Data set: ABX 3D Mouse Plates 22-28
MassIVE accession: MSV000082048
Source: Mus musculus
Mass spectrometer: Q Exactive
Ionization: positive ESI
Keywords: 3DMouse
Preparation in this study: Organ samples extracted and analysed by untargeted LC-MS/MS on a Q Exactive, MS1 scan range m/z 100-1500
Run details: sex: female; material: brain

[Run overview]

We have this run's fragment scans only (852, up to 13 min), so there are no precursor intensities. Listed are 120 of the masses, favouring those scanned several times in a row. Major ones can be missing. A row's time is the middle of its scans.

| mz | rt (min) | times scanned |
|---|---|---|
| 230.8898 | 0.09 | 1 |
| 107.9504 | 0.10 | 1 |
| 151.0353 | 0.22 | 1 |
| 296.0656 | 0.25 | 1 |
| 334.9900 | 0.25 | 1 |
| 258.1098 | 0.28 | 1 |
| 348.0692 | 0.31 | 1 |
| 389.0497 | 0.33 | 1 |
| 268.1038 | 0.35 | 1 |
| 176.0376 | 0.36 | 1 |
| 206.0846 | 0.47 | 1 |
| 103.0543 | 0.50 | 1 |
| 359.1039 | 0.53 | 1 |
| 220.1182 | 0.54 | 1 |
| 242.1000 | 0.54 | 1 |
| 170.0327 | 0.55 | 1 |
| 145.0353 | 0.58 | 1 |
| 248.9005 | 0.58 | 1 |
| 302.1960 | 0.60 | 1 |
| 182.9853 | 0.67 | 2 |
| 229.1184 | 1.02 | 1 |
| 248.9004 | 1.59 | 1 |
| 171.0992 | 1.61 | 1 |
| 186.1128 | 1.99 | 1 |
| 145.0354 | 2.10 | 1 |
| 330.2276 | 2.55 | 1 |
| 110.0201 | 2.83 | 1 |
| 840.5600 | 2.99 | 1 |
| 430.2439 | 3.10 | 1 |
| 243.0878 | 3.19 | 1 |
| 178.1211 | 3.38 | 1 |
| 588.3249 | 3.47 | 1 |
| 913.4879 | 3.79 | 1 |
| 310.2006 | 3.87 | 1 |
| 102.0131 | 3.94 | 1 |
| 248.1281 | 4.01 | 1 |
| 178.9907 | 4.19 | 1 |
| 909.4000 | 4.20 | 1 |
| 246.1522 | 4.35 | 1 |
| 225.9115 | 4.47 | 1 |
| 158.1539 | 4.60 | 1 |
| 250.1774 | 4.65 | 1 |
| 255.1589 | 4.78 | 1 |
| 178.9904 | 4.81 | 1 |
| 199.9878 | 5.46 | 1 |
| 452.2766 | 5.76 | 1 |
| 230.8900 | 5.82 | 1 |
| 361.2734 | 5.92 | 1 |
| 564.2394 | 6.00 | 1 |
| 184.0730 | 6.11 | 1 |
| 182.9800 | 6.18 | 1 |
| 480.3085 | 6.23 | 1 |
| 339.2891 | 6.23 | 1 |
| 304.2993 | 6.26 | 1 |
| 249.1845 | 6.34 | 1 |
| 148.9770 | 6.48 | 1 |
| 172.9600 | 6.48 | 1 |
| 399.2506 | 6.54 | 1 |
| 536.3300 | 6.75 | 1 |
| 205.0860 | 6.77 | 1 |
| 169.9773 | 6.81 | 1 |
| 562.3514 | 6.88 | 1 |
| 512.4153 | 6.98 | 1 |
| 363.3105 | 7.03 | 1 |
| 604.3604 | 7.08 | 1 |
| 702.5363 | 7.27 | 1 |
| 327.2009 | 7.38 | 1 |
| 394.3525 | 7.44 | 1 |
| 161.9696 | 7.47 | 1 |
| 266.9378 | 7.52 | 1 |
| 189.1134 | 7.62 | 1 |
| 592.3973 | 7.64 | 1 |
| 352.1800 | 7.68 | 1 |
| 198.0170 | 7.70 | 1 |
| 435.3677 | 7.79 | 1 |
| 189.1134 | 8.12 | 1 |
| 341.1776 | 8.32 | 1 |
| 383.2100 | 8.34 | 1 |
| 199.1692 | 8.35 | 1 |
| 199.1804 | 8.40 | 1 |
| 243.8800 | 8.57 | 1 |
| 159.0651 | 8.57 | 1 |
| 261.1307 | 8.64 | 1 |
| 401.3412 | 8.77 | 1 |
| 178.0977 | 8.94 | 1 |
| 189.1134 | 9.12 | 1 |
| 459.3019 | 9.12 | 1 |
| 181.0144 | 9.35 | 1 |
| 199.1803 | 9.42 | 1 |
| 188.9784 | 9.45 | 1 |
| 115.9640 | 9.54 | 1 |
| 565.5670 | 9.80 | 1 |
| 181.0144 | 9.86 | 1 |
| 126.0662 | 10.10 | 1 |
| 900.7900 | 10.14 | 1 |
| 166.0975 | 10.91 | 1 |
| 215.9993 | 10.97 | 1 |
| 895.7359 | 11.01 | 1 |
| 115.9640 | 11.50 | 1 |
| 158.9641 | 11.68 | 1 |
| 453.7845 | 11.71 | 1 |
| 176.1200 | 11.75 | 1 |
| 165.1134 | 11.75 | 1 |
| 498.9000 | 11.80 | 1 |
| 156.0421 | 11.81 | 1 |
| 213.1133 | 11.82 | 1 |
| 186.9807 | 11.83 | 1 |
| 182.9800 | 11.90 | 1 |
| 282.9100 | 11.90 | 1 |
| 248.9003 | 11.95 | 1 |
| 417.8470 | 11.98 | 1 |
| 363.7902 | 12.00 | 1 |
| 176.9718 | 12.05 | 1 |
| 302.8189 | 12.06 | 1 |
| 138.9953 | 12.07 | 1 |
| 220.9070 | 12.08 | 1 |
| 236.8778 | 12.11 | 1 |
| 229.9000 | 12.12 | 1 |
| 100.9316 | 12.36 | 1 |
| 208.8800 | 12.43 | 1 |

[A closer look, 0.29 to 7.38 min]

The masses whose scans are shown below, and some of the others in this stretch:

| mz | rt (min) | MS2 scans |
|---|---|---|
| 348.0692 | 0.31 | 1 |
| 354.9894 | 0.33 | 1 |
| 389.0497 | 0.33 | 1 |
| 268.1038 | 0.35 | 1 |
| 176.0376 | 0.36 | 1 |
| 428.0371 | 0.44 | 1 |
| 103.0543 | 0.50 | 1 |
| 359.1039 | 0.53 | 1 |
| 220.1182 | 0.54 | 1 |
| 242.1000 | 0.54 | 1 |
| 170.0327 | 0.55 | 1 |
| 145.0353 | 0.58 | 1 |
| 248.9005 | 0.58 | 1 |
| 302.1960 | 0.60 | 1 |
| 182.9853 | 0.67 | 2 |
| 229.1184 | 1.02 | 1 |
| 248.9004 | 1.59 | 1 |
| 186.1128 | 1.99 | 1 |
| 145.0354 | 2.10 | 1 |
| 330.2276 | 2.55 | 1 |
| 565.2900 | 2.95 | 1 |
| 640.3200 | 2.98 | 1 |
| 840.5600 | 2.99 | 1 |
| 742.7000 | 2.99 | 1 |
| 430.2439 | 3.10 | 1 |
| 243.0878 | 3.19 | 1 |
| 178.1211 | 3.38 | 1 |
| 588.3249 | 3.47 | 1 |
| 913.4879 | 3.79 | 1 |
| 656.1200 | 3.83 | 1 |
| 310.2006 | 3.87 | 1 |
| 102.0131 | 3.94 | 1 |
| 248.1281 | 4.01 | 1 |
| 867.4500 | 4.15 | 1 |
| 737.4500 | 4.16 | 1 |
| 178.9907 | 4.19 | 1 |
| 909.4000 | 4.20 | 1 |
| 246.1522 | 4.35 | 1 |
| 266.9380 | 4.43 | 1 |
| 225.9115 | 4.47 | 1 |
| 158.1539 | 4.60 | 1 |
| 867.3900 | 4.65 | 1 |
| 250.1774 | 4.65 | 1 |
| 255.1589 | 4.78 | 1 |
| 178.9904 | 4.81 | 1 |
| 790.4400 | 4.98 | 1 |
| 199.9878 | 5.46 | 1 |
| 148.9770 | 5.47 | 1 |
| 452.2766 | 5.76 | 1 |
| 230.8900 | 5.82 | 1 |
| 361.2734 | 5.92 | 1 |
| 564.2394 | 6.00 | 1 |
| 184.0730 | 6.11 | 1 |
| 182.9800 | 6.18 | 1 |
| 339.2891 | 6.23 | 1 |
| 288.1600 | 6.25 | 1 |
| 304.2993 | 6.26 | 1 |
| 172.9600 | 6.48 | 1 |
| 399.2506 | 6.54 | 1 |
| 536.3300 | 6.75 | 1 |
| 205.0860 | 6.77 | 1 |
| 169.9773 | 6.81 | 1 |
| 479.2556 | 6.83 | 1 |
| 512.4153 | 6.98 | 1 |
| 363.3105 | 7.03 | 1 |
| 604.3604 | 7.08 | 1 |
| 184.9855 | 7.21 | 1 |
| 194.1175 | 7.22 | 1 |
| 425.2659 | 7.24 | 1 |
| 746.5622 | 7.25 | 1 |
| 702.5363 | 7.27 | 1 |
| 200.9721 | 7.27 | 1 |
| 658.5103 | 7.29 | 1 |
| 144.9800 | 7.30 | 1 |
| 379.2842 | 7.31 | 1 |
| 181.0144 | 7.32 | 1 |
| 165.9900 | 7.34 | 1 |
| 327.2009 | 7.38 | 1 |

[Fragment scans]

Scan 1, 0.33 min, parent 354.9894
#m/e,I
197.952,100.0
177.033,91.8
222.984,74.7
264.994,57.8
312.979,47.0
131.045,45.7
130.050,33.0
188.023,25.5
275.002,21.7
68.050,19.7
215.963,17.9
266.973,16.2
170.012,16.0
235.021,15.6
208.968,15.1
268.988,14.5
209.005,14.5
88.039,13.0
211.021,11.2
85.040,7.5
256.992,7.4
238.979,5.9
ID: Neutral losses: C2H2O to 312.979. Small ions: 130.050 C5H8NO3+, 88.039 C3H6NO2+, 85.040 C3H5N2O+, 68.050 C4H6N+. Candidate ion formulas, none certain: C9H11N2O9S2+, score 0.10. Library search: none.

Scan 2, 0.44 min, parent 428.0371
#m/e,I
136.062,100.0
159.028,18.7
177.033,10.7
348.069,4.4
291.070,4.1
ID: Tentatively Adenosine 5'-diphosphate, Nc1ncnc2c1ncn2C1OC(COP(=O)(O)OP(=O)(O)O)C(O)C1O (C10H15N5O10P2, [M+H]+). This scan alone may not settle the call. Confidence 0.64.
Ranked candidates for C10H15N5O10P2 [M+H]+: 0.64 Adenosine 5'-diphosphate, Nc1ncnc2c1ncn2C1OC(COP(=O)(O)OP(=O)(O)O)C(O)C1O | 0.05 Adenosine 3',5'-diphosphate, Nc1ncnc2c1ncn2C1OC(COP(=O)(O)O)C(OP(=O)(O)O)C1O | 0.31 not listed
Peaks: 159.028 = C6H7O5+ | 136.062 = C5H6N5+

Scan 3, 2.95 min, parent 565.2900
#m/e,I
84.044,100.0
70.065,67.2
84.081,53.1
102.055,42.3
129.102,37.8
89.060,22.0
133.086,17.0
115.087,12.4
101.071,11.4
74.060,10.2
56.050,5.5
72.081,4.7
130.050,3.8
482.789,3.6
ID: Small ions: 133.086 C6H13O3+, 129.102 C6H13N2O+, 115.087 C5H11N2O+, 102.055 C4H8NO2+, 101.071 C4H9N2O+, 89.060 C4H9O2+, 84.081 C5H10N+, 84.044 C4H6NO+, 74.060 C3H8NO+, 70.065 C4H8N+, 56.050 C3H6N+. Candidate ion formulas, none certain: C32H41N2O7+, score 0.20. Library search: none.

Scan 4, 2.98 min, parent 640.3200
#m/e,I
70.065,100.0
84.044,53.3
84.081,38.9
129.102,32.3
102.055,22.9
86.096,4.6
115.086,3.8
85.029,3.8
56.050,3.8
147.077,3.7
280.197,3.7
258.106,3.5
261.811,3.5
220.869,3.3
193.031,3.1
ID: Small ions: 129.102 C6H13N2O+, 102.055 C4H8NO2+, 84.081 C5H10N+, 84.044 C4H6NO+, 70.065 C4H8N+. No formula scored well. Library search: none.

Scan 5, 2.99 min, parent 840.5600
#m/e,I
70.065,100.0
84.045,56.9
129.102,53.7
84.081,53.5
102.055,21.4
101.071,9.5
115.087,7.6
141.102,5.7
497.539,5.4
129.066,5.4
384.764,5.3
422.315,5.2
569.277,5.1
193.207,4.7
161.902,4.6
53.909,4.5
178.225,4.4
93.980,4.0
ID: Small ions: 129.102 C6H13N2O+, 129.066 C5H9N2O2+, 115.087 C5H11N2O+, 102.055 C4H8NO2+, 101.071 C4H9N2O+, 84.081 C5H10N+, 84.045 C4H6NO+, 70.065 C4H8N+. No formula scored well. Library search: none.

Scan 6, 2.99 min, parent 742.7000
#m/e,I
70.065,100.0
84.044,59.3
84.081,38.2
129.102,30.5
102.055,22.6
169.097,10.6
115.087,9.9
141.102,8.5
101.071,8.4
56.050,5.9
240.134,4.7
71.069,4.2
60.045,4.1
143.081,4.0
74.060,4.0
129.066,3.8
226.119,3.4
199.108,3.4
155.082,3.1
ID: Small ions: 169.097 C8H13N2O2+, 141.102 C7H13N2O+, 129.102 C6H13N2O+, 115.087 C5H11N2O+, 102.055 C4H8NO2+, 101.071 C4H9N2O+, 84.081 C5H10N+, 84.044 C4H6NO+, 70.065 C4H8N+, 56.050 C3H6N+. Candidate ion formulas, none certain: C44H92N3O5+, score 0.11. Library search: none.

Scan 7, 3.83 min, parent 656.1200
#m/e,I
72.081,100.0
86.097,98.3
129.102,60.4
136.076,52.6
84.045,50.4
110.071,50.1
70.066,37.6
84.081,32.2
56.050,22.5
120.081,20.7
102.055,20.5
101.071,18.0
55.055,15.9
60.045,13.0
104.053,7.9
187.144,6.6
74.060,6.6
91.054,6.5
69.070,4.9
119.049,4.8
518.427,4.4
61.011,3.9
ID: Small ions: 136.076 C8H10NO+, 129.102 C6H13N2O+, 120.081 C8H10N+, 110.071 C5H8N3+, 102.055 C4H8NO2+, 101.071 C4H9N2O+, 91.054 C7H7+, 86.097 C5H12N+, 84.081 C5H10N+, 84.045 C4H6NO+, 74.060 C3H8NO+, 72.081 C4H10N+, 70.066 C4H8N+, 60.045 C2H6NO+, 56.050 C3H6N+, 55.055 C4H7+. No formula scored well. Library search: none.

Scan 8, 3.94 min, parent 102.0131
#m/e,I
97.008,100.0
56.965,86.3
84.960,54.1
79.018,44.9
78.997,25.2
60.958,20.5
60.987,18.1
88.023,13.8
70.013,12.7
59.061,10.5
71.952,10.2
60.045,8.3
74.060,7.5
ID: Likely inorganic or metal-containing ion. Confidence 0.80.

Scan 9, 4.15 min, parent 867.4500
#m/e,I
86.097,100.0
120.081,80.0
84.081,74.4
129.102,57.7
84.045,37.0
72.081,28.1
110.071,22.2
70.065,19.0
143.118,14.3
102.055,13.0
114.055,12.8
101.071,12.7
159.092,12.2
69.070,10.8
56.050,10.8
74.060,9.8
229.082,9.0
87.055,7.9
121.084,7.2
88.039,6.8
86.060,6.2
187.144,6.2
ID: Small ions: 159.092 C10H11N2+, 143.118 C7H15N2O+, 129.102 C6H13N2O+, 120.081 C8H10N+, 114.055 C5H8NO2+, 110.071 C5H8N3+, 102.055 C4H8NO2+, 101.071 C4H9N2O+, 88.039 C3H6NO2+, 87.055 C3H7N2O+, 86.097 C5H12N+, 86.060 C4H8NO+, 84.081 C5H10N+, 84.045 C4H6NO+, 74.060 C3H8NO+, 72.081 C4H10N+, 70.065 C4H8N+, 69.070 C5H9+, 56.050 C3H6N+. No formula scored well. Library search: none.

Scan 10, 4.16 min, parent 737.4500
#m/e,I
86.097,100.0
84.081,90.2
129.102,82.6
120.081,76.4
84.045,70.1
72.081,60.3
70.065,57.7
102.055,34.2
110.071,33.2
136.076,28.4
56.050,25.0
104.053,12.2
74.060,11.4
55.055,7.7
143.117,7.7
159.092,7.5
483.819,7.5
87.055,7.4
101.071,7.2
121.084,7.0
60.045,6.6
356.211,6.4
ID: Small ions: 159.092 C10H11N2+, 136.076 C8H10NO+, 129.102 C6H13N2O+, 120.081 C8H10N+, 110.071 C5H8N3+, 102.055 C4H8NO2+, 101.071 C4H9N2O+, 87.055 C3H7N2O+, 86.097 C5H12N+, 84.081 C5H10N+, 84.045 C4H6NO+, 74.060 C3H8NO+, 72.081 C4H10N+, 70.065 C4H8N+, 60.045 C2H6NO+, 56.050 C3H6N+, 55.055 C4H7+. No formula scored well. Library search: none.

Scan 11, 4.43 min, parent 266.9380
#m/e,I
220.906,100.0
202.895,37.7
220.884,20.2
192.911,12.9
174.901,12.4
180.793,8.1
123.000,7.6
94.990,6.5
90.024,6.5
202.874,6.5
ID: Likely inorganic or metal-containing ion. Confidence 0.80.

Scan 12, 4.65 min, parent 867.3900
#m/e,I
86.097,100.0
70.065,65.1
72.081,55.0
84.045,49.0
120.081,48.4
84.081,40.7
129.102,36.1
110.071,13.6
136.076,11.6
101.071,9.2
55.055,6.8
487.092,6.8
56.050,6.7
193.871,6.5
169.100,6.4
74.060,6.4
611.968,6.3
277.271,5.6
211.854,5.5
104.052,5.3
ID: Small ions: 136.076 C8H10NO+, 129.102 C6H13N2O+, 120.081 C8H10N+, 110.071 C5H8N3+, 101.071 C4H9N2O+, 86.097 C5H12N+, 84.081 C5H10N+, 84.045 C4H6NO+, 74.060 C3H8NO+, 72.081 C4H10N+, 70.065 C4H8N+, 56.050 C3H6N+, 55.055 C4H7+. No formula scored well. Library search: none.

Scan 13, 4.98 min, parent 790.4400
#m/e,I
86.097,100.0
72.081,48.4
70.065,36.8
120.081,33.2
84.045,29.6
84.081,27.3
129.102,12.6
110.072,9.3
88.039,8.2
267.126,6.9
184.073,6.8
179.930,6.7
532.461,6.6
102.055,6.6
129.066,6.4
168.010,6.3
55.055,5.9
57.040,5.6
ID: Small ions: 129.066 C5H9N2O2+, 120.081 C8H10N+, 110.072 C5H8N3+, 102.055 C4H8NO2+, 88.039 C3H6NO2+, 86.097 C5H12N+, 84.081 C5H10N+, 84.045 C4H6NO+, 72.081 C4H10N+, 70.065 C4H8N+, 55.055 C4H7+. No formula scored well. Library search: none.

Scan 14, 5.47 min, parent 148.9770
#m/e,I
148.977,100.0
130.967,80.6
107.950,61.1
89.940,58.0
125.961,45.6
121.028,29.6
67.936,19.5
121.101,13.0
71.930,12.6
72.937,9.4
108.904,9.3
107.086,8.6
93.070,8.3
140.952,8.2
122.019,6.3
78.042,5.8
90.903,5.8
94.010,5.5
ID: Reads as iron adduct ion (FeC2H7NO3+). Confidence 0.97.

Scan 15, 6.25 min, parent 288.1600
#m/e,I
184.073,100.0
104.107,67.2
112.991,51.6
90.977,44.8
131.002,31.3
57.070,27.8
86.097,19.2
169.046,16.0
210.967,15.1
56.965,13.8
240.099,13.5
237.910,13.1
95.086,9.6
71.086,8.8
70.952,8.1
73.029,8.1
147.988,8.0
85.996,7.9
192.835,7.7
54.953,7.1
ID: Small ions: 104.107 C5H14NO+, 95.086 C7H11+, 86.097 C5H12N+, 73.029 C3H5O2+, 71.086 C5H11+, 57.070 C4H9+. No formula scored well. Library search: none.

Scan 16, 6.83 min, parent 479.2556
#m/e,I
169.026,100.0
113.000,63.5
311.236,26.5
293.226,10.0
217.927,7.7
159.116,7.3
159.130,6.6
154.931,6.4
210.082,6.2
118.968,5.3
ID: Candidate ion formulas, none certain: C26H40O6P+, score 0.56. If right, neutral C26H39O6P, [M+H]+. If C26H40O6P+: peaks explained: 293.226 C22H29+, 169.026 C4H10O5P+, 159.116 C12H15+, 113.000 CH6O4P+. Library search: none.

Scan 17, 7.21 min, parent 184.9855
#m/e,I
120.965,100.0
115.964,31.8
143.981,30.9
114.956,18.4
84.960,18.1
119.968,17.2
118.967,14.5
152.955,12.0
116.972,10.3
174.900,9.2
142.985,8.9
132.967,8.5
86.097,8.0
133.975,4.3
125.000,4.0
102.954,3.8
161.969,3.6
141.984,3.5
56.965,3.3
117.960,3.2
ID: Likely inorganic or metal-containing ion. Confidence 0.80.

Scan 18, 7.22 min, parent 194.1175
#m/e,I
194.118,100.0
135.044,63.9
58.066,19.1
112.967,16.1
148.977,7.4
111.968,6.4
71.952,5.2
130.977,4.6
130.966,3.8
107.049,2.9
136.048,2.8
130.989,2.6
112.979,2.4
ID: Tentatively (4-carboxyphenyl)methyl-trimethylazanium, C[N+](C)(C)Cc1ccc(C(=O)O)cc1 (C11H16NO2, [M]+). Confidence 0.53.
Ranked candidates for C11H16NO2 [M]+: 0.53 (4-carboxyphenyl)methyl-trimethylazanium, C[N+](C)(C)Cc1ccc(C(=O)O)cc1 | 0.47 not listed
Peaks: 194.118 = C11H16NO2+ precursor | 135.044 = C8H7O2+ (C3H9N lost) | 107.049 = C7H7O+ (C4H9NO lost) | 58.066 = C3H8N+ (C8H8O2 lost)

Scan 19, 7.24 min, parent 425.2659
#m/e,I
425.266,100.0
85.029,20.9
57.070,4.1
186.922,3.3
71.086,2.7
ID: A weak lead: MG 22:6, C25H38O4, [M+Na]+. Another ion of the same compound would help confirm this. Confidence 0.69.
Peaks: 425.266 = C25H38NaO4+ precursor | 85.029 = C4H5O2+ | 71.086 = C5H11+ | 57.070 = C4H9+

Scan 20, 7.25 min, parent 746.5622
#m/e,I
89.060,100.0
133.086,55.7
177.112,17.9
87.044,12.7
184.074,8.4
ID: C37H80NO13+; most likely C37H76O13 as [M+NH4]+. No structure assigned. Confidence 0.88.
Ranked candidates for C37H76O13 [M+NH4]+: 0.46 CCCCCCCCCCCCCOCCOCCOCCOCCOCCOCCOCCOCCOCCOCCOCCOCCO | 0.04 CC(C)CCCCCCCCCCOCCOCCOCCOCCOCCOCCOCCOCCOCCOCCOCCOCCO | 0.50 not listed
Peaks: 177.112 = C8H17O4+ | 133.086 = C6H13O3+ | 89.060 = C4H9O2+ | 87.044 = C4H7O2+

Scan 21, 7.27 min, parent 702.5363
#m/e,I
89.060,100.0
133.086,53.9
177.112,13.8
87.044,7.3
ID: C35H76NO12+; most likely C35H72O12 as [M+NH4]+. No structure assigned. Confidence 0.86.
Ranked candidates for C35H72O12 [M+NH4]+: 0.46 CCCCCCCCCCCCCOCCOCCOCCOCCOCCOCCOCCOCCOCCOCCOCCO | 0.04 CC(C)CCCCCCCCCCOCCOCCOCCOCCOCCOCCOCCOCCOCCOCCOCCO | 0.50 not listed
Peaks: 177.112 = C8H17O4+ | 133.086 = C6H13O3+ | 89.060 = C4H9O2+ | 87.044 = C4H7O2+

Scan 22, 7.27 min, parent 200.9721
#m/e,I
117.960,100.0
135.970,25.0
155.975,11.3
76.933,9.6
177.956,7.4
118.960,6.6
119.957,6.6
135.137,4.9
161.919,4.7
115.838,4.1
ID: Likely inorganic or metal-containing ion. Confidence 0.80.

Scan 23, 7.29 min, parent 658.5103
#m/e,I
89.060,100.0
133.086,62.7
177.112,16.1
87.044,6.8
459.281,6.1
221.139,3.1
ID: C33H72NO11+; most likely C33H68O11 as [M+NH4]+. No structure assigned. Confidence 0.78. Class: Organooxygen compounds.
Ranked candidates for C33H68O11 [M+NH4]+: 0.23 C13-Alcohol-10-ethoxylate, CCCCCCCCCCCCCOCCOCCOCCOCCOCCOCCOCCOCCOCCOCCO | 0.20 CCCCCCCCCCCC(C)OCCOCCOCCOCCOCCOCCOCCOCCOCCOCCO | 0.05 CC(C)CCCCCCCCCCOCCOCCOCCOCCOCCOCCOCCOCCOCCOCCO | 0.52 not listed
Peaks: 459.281 = C20H43O11+ (C13H29N lost) | 177.112 = C8H17O4+ | 133.086 = C6H13O3+ | 89.060 = C4H9O2+ | 87.044 = C4H7O2+

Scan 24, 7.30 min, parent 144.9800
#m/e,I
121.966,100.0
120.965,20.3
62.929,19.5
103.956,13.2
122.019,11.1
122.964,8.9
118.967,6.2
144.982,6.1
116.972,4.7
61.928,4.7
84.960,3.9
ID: Likely inorganic or metal-containing ion. Confidence 0.80.

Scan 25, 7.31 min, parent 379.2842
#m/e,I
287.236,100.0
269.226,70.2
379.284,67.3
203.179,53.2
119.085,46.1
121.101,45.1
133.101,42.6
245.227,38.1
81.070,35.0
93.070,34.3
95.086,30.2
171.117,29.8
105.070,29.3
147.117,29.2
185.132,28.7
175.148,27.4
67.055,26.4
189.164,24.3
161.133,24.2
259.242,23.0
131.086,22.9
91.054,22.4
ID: C23H39O4+; most likely C23H38O4 as [M+H]+. No structure assigned. Confidence 0.99.
Peaks: 379.284 = C23H39O4+ precursor | 287.236 = C20H31O+ (C3H8O3 lost) | 269.226 = C20H29+ | 259.242 = C19H31+ (C4H8O4 lost) | 245.227 = C18H29+ (C5H10O4 lost) | 203.179 = C15H23+ (C8H16O4 lost) | 189.164 = C14H21+ (C9H18O4 lost) | 185.132 = C14H17+ | 175.148 = C13H19+ | 171.117 = C13H15+ | 161.133 = C12H17+ | 147.117 = C11H15+ | 133.101 = C10H13+ | 131.086 = C10H11+ | 121.101 = C9H13+ | 119.085 = C9H11+ | 105.070 = C8H9+ | 95.086 = C7H11+ | 93.070 = C7H9+ | 91.054 = C7H7+ | 81.070 = C6H9+ | 67.055 = C5H7+

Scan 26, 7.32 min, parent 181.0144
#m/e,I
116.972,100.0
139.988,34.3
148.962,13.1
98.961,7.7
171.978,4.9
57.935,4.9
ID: Likely inorganic or metal-containing ion. Confidence 0.80.

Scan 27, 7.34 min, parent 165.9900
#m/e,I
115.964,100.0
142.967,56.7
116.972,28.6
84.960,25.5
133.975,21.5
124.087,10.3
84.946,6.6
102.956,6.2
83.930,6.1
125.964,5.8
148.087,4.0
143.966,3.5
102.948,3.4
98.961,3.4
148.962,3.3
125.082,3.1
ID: Likely inorganic or metal-containing ion. Confidence 0.80.

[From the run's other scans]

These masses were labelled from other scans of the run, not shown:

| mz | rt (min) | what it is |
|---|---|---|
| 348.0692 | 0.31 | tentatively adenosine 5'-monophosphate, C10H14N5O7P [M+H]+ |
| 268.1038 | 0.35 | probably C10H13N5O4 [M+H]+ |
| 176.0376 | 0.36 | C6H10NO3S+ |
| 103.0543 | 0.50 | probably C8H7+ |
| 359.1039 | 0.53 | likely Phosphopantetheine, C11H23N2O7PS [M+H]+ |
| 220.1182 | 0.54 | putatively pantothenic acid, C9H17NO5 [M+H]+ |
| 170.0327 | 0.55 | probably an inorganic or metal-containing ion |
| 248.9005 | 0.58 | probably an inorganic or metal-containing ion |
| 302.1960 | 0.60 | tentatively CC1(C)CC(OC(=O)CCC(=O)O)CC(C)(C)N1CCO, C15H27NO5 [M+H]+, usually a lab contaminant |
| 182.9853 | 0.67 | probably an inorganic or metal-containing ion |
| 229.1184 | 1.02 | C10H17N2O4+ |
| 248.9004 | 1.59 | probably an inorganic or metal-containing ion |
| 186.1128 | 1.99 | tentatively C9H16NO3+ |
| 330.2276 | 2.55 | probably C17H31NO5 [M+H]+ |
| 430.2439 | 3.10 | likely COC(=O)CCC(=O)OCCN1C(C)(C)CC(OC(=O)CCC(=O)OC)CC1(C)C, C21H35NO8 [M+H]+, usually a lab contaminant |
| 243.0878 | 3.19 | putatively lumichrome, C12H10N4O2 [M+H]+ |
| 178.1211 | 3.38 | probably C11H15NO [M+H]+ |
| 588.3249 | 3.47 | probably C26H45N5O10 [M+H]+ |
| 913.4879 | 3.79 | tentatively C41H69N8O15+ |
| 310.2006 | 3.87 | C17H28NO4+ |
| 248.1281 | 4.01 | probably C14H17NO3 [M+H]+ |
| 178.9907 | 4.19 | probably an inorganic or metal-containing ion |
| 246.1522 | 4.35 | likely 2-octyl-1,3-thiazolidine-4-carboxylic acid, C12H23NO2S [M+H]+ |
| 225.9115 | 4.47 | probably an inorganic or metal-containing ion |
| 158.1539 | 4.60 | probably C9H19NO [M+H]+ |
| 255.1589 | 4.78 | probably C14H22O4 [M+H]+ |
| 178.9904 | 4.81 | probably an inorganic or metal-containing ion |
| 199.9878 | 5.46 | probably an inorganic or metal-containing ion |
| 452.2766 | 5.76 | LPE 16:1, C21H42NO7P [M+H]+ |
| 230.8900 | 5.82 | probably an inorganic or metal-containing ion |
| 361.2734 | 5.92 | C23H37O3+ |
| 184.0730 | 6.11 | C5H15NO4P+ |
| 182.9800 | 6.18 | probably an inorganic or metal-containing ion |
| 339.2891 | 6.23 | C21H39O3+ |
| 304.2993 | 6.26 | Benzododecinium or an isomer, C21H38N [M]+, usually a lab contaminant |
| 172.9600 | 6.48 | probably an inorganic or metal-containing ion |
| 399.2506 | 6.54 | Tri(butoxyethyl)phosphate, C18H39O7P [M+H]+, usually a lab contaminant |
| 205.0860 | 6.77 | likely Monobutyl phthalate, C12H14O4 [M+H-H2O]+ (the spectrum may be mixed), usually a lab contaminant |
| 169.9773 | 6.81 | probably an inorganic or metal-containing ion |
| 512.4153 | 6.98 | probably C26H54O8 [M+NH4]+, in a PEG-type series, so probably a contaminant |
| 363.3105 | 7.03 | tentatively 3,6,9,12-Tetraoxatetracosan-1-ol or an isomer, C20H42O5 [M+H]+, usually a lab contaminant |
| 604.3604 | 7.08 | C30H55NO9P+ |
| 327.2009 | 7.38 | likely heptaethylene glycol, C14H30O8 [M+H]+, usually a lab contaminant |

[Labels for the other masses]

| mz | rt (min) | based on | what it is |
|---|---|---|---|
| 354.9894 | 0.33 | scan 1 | unknown |
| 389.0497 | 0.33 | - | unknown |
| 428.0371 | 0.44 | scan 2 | tentatively Adenosine 5'-diphosphate, C10H15N5O10P2 [M+H]+ |
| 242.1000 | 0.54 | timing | probably [M+Na]+ of the molecule that gives 220.1182 (putatively pantothenic acid) |
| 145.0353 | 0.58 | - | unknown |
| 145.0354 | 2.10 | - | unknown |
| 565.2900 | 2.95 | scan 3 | unknown |
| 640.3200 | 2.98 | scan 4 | unknown |
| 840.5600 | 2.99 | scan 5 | unknown |
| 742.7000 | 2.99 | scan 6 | unknown |
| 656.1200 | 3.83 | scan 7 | unknown |
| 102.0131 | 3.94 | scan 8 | probably an inorganic or metal-containing ion |
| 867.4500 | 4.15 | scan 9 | unknown |
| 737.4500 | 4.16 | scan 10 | unknown |
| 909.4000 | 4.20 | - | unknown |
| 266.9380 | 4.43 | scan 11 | probably an inorganic or metal-containing ion |
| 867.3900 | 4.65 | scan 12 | unknown |
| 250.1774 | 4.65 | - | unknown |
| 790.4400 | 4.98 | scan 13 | unknown |
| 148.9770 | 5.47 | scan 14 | probably an iron adduct ion |
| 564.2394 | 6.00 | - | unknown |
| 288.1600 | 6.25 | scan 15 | unknown |
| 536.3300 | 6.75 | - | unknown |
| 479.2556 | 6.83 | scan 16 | unknown |
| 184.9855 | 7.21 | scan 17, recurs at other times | probably an inorganic or metal-containing ion (perhaps background, or a peak's tail) |
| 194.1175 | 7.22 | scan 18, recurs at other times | tentatively (4-carboxyphenyl)methyl-trimethylazanium, C11H16NO2 [M]+, usually a lab contaminant (perhaps background, or a peak's tail) |
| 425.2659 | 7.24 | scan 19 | tentatively MG 22:6, C25H38O4 [M+Na]+ |
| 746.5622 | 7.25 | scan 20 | probably C37H76O13 [M+NH4]+ |
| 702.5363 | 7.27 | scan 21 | probably C35H72O12 [M+NH4]+ |
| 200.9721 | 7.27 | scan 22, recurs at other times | probably an inorganic or metal-containing ion (perhaps background, or a peak's tail) |
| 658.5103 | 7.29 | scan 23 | probably C33H68O11 [M+NH4]+ |
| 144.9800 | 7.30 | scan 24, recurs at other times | probably an inorganic or metal-containing ion (perhaps background, or a peak's tail) |
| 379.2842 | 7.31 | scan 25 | probably C23H38O4 [M+H]+ |
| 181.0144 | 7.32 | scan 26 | probably an inorganic or metal-containing ion |
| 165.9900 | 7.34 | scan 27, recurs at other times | probably an inorganic or metal-containing ion (perhaps background, or a peak's tail) |

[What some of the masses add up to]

- At 0.54 min, 2 masses probably come from one molecule, putatively pantothenic acid (C9H17NO5): 220.1182 [M+H]+ and 242.1000 [M+Na]+.